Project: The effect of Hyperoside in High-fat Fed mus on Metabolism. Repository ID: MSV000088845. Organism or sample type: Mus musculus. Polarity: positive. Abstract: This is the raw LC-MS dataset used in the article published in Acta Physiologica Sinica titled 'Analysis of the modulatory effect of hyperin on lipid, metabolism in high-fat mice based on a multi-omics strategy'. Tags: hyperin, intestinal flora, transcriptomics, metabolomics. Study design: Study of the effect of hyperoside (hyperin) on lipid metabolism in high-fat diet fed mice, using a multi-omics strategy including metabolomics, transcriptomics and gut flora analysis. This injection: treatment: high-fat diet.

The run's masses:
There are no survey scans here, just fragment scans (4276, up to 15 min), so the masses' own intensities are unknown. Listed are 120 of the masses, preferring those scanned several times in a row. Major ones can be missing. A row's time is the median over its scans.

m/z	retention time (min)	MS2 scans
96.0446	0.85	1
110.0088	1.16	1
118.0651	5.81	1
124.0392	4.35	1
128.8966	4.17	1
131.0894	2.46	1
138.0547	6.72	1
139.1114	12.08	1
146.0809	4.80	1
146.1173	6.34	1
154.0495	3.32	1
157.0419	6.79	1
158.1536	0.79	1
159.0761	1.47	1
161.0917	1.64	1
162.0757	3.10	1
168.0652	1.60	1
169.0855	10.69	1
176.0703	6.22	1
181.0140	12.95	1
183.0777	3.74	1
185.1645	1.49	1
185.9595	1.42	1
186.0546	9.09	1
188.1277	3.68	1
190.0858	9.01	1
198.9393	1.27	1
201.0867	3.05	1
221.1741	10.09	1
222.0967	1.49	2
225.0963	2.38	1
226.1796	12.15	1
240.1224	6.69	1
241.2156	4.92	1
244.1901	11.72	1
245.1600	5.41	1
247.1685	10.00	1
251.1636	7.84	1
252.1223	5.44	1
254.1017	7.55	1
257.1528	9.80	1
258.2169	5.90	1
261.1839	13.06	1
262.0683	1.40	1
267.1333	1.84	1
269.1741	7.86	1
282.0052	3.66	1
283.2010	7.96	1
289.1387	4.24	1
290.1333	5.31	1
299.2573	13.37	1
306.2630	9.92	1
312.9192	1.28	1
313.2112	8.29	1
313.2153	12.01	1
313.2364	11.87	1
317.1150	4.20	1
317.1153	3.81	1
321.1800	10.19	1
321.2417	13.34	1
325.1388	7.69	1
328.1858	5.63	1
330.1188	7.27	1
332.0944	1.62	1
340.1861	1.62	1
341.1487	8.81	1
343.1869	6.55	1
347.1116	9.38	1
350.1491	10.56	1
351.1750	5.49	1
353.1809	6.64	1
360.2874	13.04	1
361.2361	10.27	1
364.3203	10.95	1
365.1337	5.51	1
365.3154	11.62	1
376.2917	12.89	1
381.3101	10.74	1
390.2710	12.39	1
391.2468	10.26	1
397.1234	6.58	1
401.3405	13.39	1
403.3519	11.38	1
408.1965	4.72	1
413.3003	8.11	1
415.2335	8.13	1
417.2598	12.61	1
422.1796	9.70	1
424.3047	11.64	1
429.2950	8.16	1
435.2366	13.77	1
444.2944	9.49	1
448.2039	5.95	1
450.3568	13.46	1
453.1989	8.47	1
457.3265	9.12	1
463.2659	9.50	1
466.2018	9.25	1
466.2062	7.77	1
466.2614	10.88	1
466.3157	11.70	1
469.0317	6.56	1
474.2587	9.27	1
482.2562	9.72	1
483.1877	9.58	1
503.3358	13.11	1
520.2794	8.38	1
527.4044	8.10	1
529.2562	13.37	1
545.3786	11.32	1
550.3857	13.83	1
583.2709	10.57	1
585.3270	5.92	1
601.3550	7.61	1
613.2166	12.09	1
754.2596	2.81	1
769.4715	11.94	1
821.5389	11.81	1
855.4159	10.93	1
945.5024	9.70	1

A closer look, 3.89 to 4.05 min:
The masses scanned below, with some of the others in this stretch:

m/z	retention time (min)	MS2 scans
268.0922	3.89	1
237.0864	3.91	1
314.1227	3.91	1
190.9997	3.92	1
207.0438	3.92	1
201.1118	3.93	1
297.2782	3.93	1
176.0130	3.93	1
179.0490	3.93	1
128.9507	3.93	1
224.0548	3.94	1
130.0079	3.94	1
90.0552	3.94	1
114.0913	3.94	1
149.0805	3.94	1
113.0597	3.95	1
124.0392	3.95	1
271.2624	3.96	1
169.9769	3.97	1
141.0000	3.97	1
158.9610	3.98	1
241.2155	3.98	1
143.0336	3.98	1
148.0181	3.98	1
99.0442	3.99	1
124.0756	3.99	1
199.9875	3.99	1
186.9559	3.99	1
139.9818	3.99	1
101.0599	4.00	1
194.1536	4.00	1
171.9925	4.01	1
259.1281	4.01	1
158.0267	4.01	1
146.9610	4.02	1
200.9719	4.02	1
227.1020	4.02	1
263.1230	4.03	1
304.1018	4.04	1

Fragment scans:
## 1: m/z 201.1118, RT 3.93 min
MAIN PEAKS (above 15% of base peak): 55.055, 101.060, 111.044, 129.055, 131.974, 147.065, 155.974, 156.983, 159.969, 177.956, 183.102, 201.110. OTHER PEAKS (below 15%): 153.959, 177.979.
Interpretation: Composition C10H17O4+; not identified further. (p = 0.99).
Peak assignments:
m/z 201.110 C10H17O4+ (precursor)
m/z 183.102 C10H15O3+
m/z 147.065 C6H11O4+
m/z 129.055 C6H9O3+
m/z 111.044 C6H7O2+
m/z 101.060 C5H9O2+
m/z 55.055 C4H7+

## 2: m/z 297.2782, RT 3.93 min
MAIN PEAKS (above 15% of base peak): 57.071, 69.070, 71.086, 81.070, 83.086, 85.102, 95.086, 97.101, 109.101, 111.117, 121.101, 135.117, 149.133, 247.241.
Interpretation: A weak lead: FA 18:1 methyl ester, C19H36O2, [M+H]+. (p = 0.64).
Peak assignments:
m/z 247.241 C18H31+
m/z 149.133 C11H17+
m/z 135.117 C10H15+
m/z 121.101 C9H13+
m/z 111.117 C8H15+
m/z 109.101 C8H13+
m/z 97.101 C7H13+
m/z 95.086 C7H11+
m/z 85.102 C6H13+
m/z 83.086 C6H11+
m/z 81.070 C6H9+
m/z 71.086 C5H11+
m/z 69.070 C5H9+
m/z 57.071 C4H9+

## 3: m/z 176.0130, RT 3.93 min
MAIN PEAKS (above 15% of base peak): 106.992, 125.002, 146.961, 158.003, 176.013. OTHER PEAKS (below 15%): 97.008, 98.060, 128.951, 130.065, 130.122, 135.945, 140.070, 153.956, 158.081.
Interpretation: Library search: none. No formula scored well. Neutral losses: H2O to 158.003.

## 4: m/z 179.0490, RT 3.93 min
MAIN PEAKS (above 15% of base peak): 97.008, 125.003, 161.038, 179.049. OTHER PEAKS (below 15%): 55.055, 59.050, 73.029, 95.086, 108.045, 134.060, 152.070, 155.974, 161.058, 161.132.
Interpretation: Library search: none. No formula scored well. Neutral losses: H2O to 161.038.

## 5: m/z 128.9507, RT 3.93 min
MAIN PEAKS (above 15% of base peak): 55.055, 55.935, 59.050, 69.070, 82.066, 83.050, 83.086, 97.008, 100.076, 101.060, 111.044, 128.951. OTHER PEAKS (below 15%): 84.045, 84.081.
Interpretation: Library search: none. No formula scored well.

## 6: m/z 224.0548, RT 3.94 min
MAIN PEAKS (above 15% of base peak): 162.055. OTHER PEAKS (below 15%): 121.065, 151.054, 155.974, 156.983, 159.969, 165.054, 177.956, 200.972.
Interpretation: Ion C10H10NO5+, likely [M+H]+ of C10H9NO5; structure open. (p = 0.79).
Possible structures for C10H9NO5 [M+H]+ (probability):
2,3-dihydro-3,5-dihydroxy-2-oxo-3-indoleacetic acid, O=C(O)CC1(O)C(=O)Nc2ccc(O)cc21 (0.40)
CC1(OC(=O)O)CC2=CC(=O)C(=O)C=C2N1 (0.05)
4,6-dihydroxy-2-oxo-1,3-dihydroquinoline-4-carboxylic acid, O=C1CC(O)(C(=O)O)c2cc(O)ccc2N1 (0.04)
something else (0.51)
Peak assignments:
m/z 165.054 C9H9O3+
m/z 162.055 C9H8NO2+

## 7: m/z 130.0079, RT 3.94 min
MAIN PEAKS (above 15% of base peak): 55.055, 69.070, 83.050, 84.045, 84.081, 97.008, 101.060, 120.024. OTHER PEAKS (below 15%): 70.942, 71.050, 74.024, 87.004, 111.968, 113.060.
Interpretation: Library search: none. No formula scored well.

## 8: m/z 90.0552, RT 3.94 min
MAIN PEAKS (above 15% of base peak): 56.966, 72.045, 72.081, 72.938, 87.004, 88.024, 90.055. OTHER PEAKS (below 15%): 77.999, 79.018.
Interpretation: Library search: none. No formula scored well. Neutral losses: H2O to 72.045. Low-mass fragments fit 72.045 C3H6NO+.

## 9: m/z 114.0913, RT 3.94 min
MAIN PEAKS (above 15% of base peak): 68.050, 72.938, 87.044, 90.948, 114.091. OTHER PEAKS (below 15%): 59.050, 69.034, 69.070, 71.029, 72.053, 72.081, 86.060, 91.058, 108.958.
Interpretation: Ion C6H12NO+, likely [M+H]+ of C6H11NO; structure open.

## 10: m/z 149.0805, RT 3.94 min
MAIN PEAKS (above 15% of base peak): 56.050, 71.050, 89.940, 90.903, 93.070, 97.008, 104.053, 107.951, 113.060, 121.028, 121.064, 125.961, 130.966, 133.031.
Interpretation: Composition C6H13O4+; not identified further.

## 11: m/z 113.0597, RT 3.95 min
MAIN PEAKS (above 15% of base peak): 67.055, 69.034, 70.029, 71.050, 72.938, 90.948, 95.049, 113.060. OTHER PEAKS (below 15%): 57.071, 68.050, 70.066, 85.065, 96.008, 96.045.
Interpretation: Composition C6H9O2+; not identified further. (p = 1.00).
Possible structures for C6H10O3 [M+H-H2O]+ (probability):
(Hydroxyethyl)methacrylate, C=C(C)C(=O)OCCO (0.14)
something else (0.86)
Peak assignments:
m/z 113.060 C6H9O2+ (precursor)
m/z 95.049 C6H7O+
m/z 85.065 C5H9O+
m/z 71.050 C4H7O+
m/z 69.034 C4H5O+
m/z 67.055 C5H7+
m/z 57.071 C4H9+

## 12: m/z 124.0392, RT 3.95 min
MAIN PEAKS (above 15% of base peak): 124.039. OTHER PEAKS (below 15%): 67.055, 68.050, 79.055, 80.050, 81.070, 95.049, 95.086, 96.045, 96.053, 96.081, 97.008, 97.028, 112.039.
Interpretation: Ion formula probably C6H6NO2+. The call may need more than this one scan.

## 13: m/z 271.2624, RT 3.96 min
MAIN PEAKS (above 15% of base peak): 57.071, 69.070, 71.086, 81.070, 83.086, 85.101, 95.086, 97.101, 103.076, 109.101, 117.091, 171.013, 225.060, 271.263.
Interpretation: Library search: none. No formula scored well. Low-mass fragments fit 117.091 C6H13O2+, 103.076 C5H11O2+, 97.101 C7H13+, 85.101 C6H13+, 83.086 C6H11+, 69.070 C5H9+.

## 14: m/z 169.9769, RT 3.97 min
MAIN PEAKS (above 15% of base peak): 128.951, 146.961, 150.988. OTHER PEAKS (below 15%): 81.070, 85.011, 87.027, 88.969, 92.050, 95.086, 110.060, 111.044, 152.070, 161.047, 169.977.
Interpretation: Reads as iron adduct ion (FeC4H6N2O2+). (p = 0.77)

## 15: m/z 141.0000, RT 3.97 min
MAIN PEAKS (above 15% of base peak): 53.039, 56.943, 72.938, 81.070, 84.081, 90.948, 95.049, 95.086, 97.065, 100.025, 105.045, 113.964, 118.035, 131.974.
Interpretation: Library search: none. No formula scored well. Neutral losses: C5H8 to 72.938.

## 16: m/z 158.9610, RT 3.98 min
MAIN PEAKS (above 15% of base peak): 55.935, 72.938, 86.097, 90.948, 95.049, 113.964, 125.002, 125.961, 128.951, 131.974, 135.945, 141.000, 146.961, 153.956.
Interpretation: Likely inorganic or metal-containing ion. (p = 0.80)

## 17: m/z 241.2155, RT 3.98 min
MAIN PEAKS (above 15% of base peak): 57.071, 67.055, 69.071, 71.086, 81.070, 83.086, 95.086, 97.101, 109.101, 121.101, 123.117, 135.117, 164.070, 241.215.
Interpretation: Composition C15H29O2+; not identified further. (p = 0.99).
Peak assignments:
m/z 241.215 C15H29O2+ (precursor)
m/z 123.117 C9H15+
m/z 121.101 C9H13+
m/z 109.101 C8H13+
m/z 97.101 C7H13+
m/z 95.086 C7H11+
m/z 83.086 C6H11+
m/z 81.070 C6H9+
m/z 71.086 C5H11+
m/z 69.071 C5H9+
m/z 67.055 C5H7+
m/z 57.071 C4H9+

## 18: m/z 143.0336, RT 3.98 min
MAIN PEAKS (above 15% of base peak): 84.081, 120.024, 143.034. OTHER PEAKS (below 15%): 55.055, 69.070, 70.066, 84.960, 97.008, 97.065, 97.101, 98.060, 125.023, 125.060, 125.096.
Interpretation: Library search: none. No formula scored well. Neutral losses: H2O to 125.023. Low-mass fragments fit 125.023 C6H5O3+.

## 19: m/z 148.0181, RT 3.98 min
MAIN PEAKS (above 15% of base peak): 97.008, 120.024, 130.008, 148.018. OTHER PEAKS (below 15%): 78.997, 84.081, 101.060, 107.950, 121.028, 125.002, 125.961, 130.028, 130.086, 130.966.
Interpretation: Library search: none. No formula scored well. Neutral losses: H2O to 130.008, CO to 120.024.

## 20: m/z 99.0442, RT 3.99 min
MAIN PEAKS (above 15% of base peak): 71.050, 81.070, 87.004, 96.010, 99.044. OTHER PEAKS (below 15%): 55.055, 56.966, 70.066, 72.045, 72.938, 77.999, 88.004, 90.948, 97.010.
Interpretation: Ion formula probably C5H7O2+. Some main peaks are unassigned, so the spectrum may be mixed.

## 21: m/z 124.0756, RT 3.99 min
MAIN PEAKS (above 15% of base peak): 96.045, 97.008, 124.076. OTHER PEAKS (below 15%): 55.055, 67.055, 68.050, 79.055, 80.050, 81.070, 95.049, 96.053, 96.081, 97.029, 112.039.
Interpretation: Ion C7H10NO+, likely [M+H]+ of C7H9NO; structure open. (p = 0.82).
Possible structures for C7H9NO [M+H]+ (probability):
1-Ethyl-1H-pyrrole-2-carbaldehyde, CCn1cccc1C=O (0.32)
something else (0.68)
Peak assignments:
m/z 124.076 C7H10NO+ (precursor)
m/z 96.081 C6H10N+
m/z 96.045 C5H6NO+
m/z 95.049 C6H7O+
m/z 81.070 C6H9+
m/z 80.050 C5H6N+
m/z 79.055 C6H7+
m/z 68.050 C4H6N+
m/z 67.055 C5H7+
m/z 55.055 C4H7+

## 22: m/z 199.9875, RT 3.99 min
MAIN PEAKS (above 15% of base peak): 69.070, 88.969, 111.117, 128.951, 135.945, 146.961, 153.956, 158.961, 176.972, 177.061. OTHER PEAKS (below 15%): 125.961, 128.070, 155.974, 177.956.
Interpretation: Likely inorganic or metal-containing ion. (p = 0.80)

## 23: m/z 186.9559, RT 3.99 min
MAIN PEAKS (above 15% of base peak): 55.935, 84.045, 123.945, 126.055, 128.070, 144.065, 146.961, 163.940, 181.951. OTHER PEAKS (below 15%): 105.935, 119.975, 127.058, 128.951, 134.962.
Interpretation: Reads as iron adduct ion (FeC4H5NO4+). (p = 0.87)

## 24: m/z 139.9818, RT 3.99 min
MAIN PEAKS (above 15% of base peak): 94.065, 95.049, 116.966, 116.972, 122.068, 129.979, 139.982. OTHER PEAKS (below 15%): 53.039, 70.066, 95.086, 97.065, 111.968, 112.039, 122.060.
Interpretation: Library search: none. No formula scored well.

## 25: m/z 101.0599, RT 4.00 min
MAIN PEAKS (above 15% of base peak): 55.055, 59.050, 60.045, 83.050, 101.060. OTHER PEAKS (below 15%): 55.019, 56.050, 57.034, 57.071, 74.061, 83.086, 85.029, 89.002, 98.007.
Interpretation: [M+H]+ of C5H8O2; best candidate, uncertain: 5-valerolactone, O=C1CCCCO1. (p = 0.61).
Possible structures for C5H8O2 [M+H]+ (probability):
5-valerolactone, O=C1CCCCO1 (0.61)
Gamma-Valerolactone, CC1CCC(=O)O1 (0.05)
something else (0.34)
Peak assignments:
m/z 101.060 C5H9O2+ (precursor)
m/z 85.029 C4H5O2+
m/z 83.050 C5H7O+
m/z 59.050 C3H7O+
m/z 57.071 C4H9+
m/z 57.034 C3H5O+
m/z 55.055 C4H7+
m/z 55.019 C3H3O+

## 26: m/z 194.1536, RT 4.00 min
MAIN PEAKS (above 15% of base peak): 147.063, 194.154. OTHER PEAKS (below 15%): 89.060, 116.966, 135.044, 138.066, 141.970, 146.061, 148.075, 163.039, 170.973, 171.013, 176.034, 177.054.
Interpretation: Ion formula probably C12H20NO+. The call may need more than this one scan.

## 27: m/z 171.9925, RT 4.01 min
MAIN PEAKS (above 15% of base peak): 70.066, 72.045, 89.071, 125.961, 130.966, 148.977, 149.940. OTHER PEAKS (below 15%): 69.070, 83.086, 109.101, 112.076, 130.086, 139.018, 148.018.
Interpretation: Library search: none. No formula scored well.

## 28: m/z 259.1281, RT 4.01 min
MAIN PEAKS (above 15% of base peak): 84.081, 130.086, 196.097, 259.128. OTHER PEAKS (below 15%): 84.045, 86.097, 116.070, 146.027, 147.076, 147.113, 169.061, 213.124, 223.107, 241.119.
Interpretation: Ion C11H19N2O5+, likely [M+H]+ of C11H18N2O5; structure open. (p = 0.81).
Peak assignments:
m/z 259.128 C11H19N2O5+ (precursor)
m/z 241.119 C11H17N2O4+
m/z 223.107 C11H15N2O3+
m/z 213.124 C10H17N2O3+
m/z 196.097 C10H14NO3+
m/z 147.113 C6H15N2O2+
m/z 147.076 C5H11N2O3+
m/z 130.086 C6H12NO2+
m/z 86.097 C5H12N+
m/z 84.081 C5H10N+
m/z 84.045 C4H6NO+

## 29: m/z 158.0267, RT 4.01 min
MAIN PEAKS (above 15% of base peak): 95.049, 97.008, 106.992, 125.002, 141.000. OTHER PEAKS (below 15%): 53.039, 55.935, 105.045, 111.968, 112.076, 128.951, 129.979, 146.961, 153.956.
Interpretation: Ion formula probably C6H8NO2S+. Some main peaks are unassigned, so the spectrum may be mixed.

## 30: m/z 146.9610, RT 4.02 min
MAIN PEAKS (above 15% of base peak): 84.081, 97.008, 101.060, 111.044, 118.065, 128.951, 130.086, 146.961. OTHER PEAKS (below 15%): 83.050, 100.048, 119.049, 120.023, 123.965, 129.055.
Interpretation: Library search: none. No formula scored well. Neutral losses: H2O to 128.951.

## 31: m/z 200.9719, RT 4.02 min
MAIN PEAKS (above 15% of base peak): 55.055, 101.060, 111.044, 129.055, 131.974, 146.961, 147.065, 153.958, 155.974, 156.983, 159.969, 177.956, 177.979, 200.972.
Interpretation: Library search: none. No formula scored well. Neutral losses: CO2 to 156.983.

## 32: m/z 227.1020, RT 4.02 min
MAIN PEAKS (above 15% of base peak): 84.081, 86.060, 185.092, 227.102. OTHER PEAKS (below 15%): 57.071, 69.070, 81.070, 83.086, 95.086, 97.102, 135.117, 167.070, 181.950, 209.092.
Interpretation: Ion formula probably C10H15N2O4+. (p = 0.69).
Peak assignments:
m/z 227.102 C10H15N2O4+ (precursor)
m/z 209.092 C10H13N2O3+
m/z 185.092 C8H13N2O3+
m/z 167.070 C9H11O3+
m/z 97.102 C7H13+
m/z 95.086 C7H11+
m/z 86.060 C4H8NO+
m/z 84.081 C5H10N+
m/z 83.086 C6H11+
m/z 81.070 C6H9+
m/z 69.070 C5H9+
m/z 57.071 C4H9+

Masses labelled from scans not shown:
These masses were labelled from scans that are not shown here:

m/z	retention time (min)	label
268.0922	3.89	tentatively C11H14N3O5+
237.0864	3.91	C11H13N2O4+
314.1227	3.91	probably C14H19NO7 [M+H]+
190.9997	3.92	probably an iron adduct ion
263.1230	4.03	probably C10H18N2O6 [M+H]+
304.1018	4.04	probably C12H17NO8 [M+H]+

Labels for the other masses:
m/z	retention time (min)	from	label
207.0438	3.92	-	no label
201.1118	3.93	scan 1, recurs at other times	C10H17O4+ (perhaps background, or a peak's tail)
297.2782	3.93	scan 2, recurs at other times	tentatively FA 18:1 methyl ester, C19H36O2 [M+H]+ (perhaps background, or a peak's tail)
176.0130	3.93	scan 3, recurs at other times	no label (perhaps background, or a peak's tail)
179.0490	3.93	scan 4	no label
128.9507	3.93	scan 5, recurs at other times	no label (perhaps background, or a peak's tail)
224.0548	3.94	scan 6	probably C10H9NO5 [M+H]+
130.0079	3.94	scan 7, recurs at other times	no label (perhaps background, or a peak's tail)
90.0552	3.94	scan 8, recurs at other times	no label (perhaps background, or a peak's tail)
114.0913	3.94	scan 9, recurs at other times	probably C6H11NO [M+H]+ (perhaps background, or a peak's tail)
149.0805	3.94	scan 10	probably C6H13O4+
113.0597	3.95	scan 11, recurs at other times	C6H9O2+ (perhaps background, or a peak's tail)
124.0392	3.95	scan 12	tentatively C6H6NO2+
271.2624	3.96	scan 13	no label
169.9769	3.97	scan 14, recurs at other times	probably an iron adduct ion (perhaps background, or a peak's tail)
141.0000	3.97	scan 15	no label
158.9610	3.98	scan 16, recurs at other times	probably an inorganic or metal-containing ion (perhaps background, or a peak's tail)
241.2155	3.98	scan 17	C15H29O2+
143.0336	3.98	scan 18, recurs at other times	no label (perhaps background, or a peak's tail)
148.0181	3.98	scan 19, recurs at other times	no label (perhaps background, or a peak's tail)
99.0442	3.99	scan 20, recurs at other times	tentatively C5H7O2+ (the spectrum may be mixed) (perhaps background, or a peak's tail)
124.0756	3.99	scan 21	probably C7H9NO [M+H]+
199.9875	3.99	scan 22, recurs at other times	probably an inorganic or metal-containing ion (perhaps background, or a peak's tail)
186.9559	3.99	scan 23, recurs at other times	probably an iron adduct ion (perhaps background, or a peak's tail)
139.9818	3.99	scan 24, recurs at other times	no label (perhaps background, or a peak's tail)
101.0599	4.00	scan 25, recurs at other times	tentatively 5-valerolactone, C5H8O2 [M+H]+ (perhaps background, or a peak's tail)
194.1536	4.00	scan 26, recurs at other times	tentatively C12H20NO+ (perhaps background, or a peak's tail)
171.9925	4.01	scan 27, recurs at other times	no label (perhaps background, or a peak's tail)
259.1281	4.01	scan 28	probably C11H18N2O5 [M+H]+
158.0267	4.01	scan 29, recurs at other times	tentatively C6H8NO2S+ (the spectrum may be mixed) (perhaps background, or a peak's tail)
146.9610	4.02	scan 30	no label
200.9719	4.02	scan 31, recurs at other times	no label (perhaps background, or a peak's tail)
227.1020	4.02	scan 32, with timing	probably [M+H-2H2O]+ of the molecule that gives 263.1230 (C10H18N2O6)

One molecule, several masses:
- At 4.03 min, 2 masses probably come from one molecule, C10H18N2O6: 263.1230 [M+H]+ and 227.1020 [M+H-2H2O]+.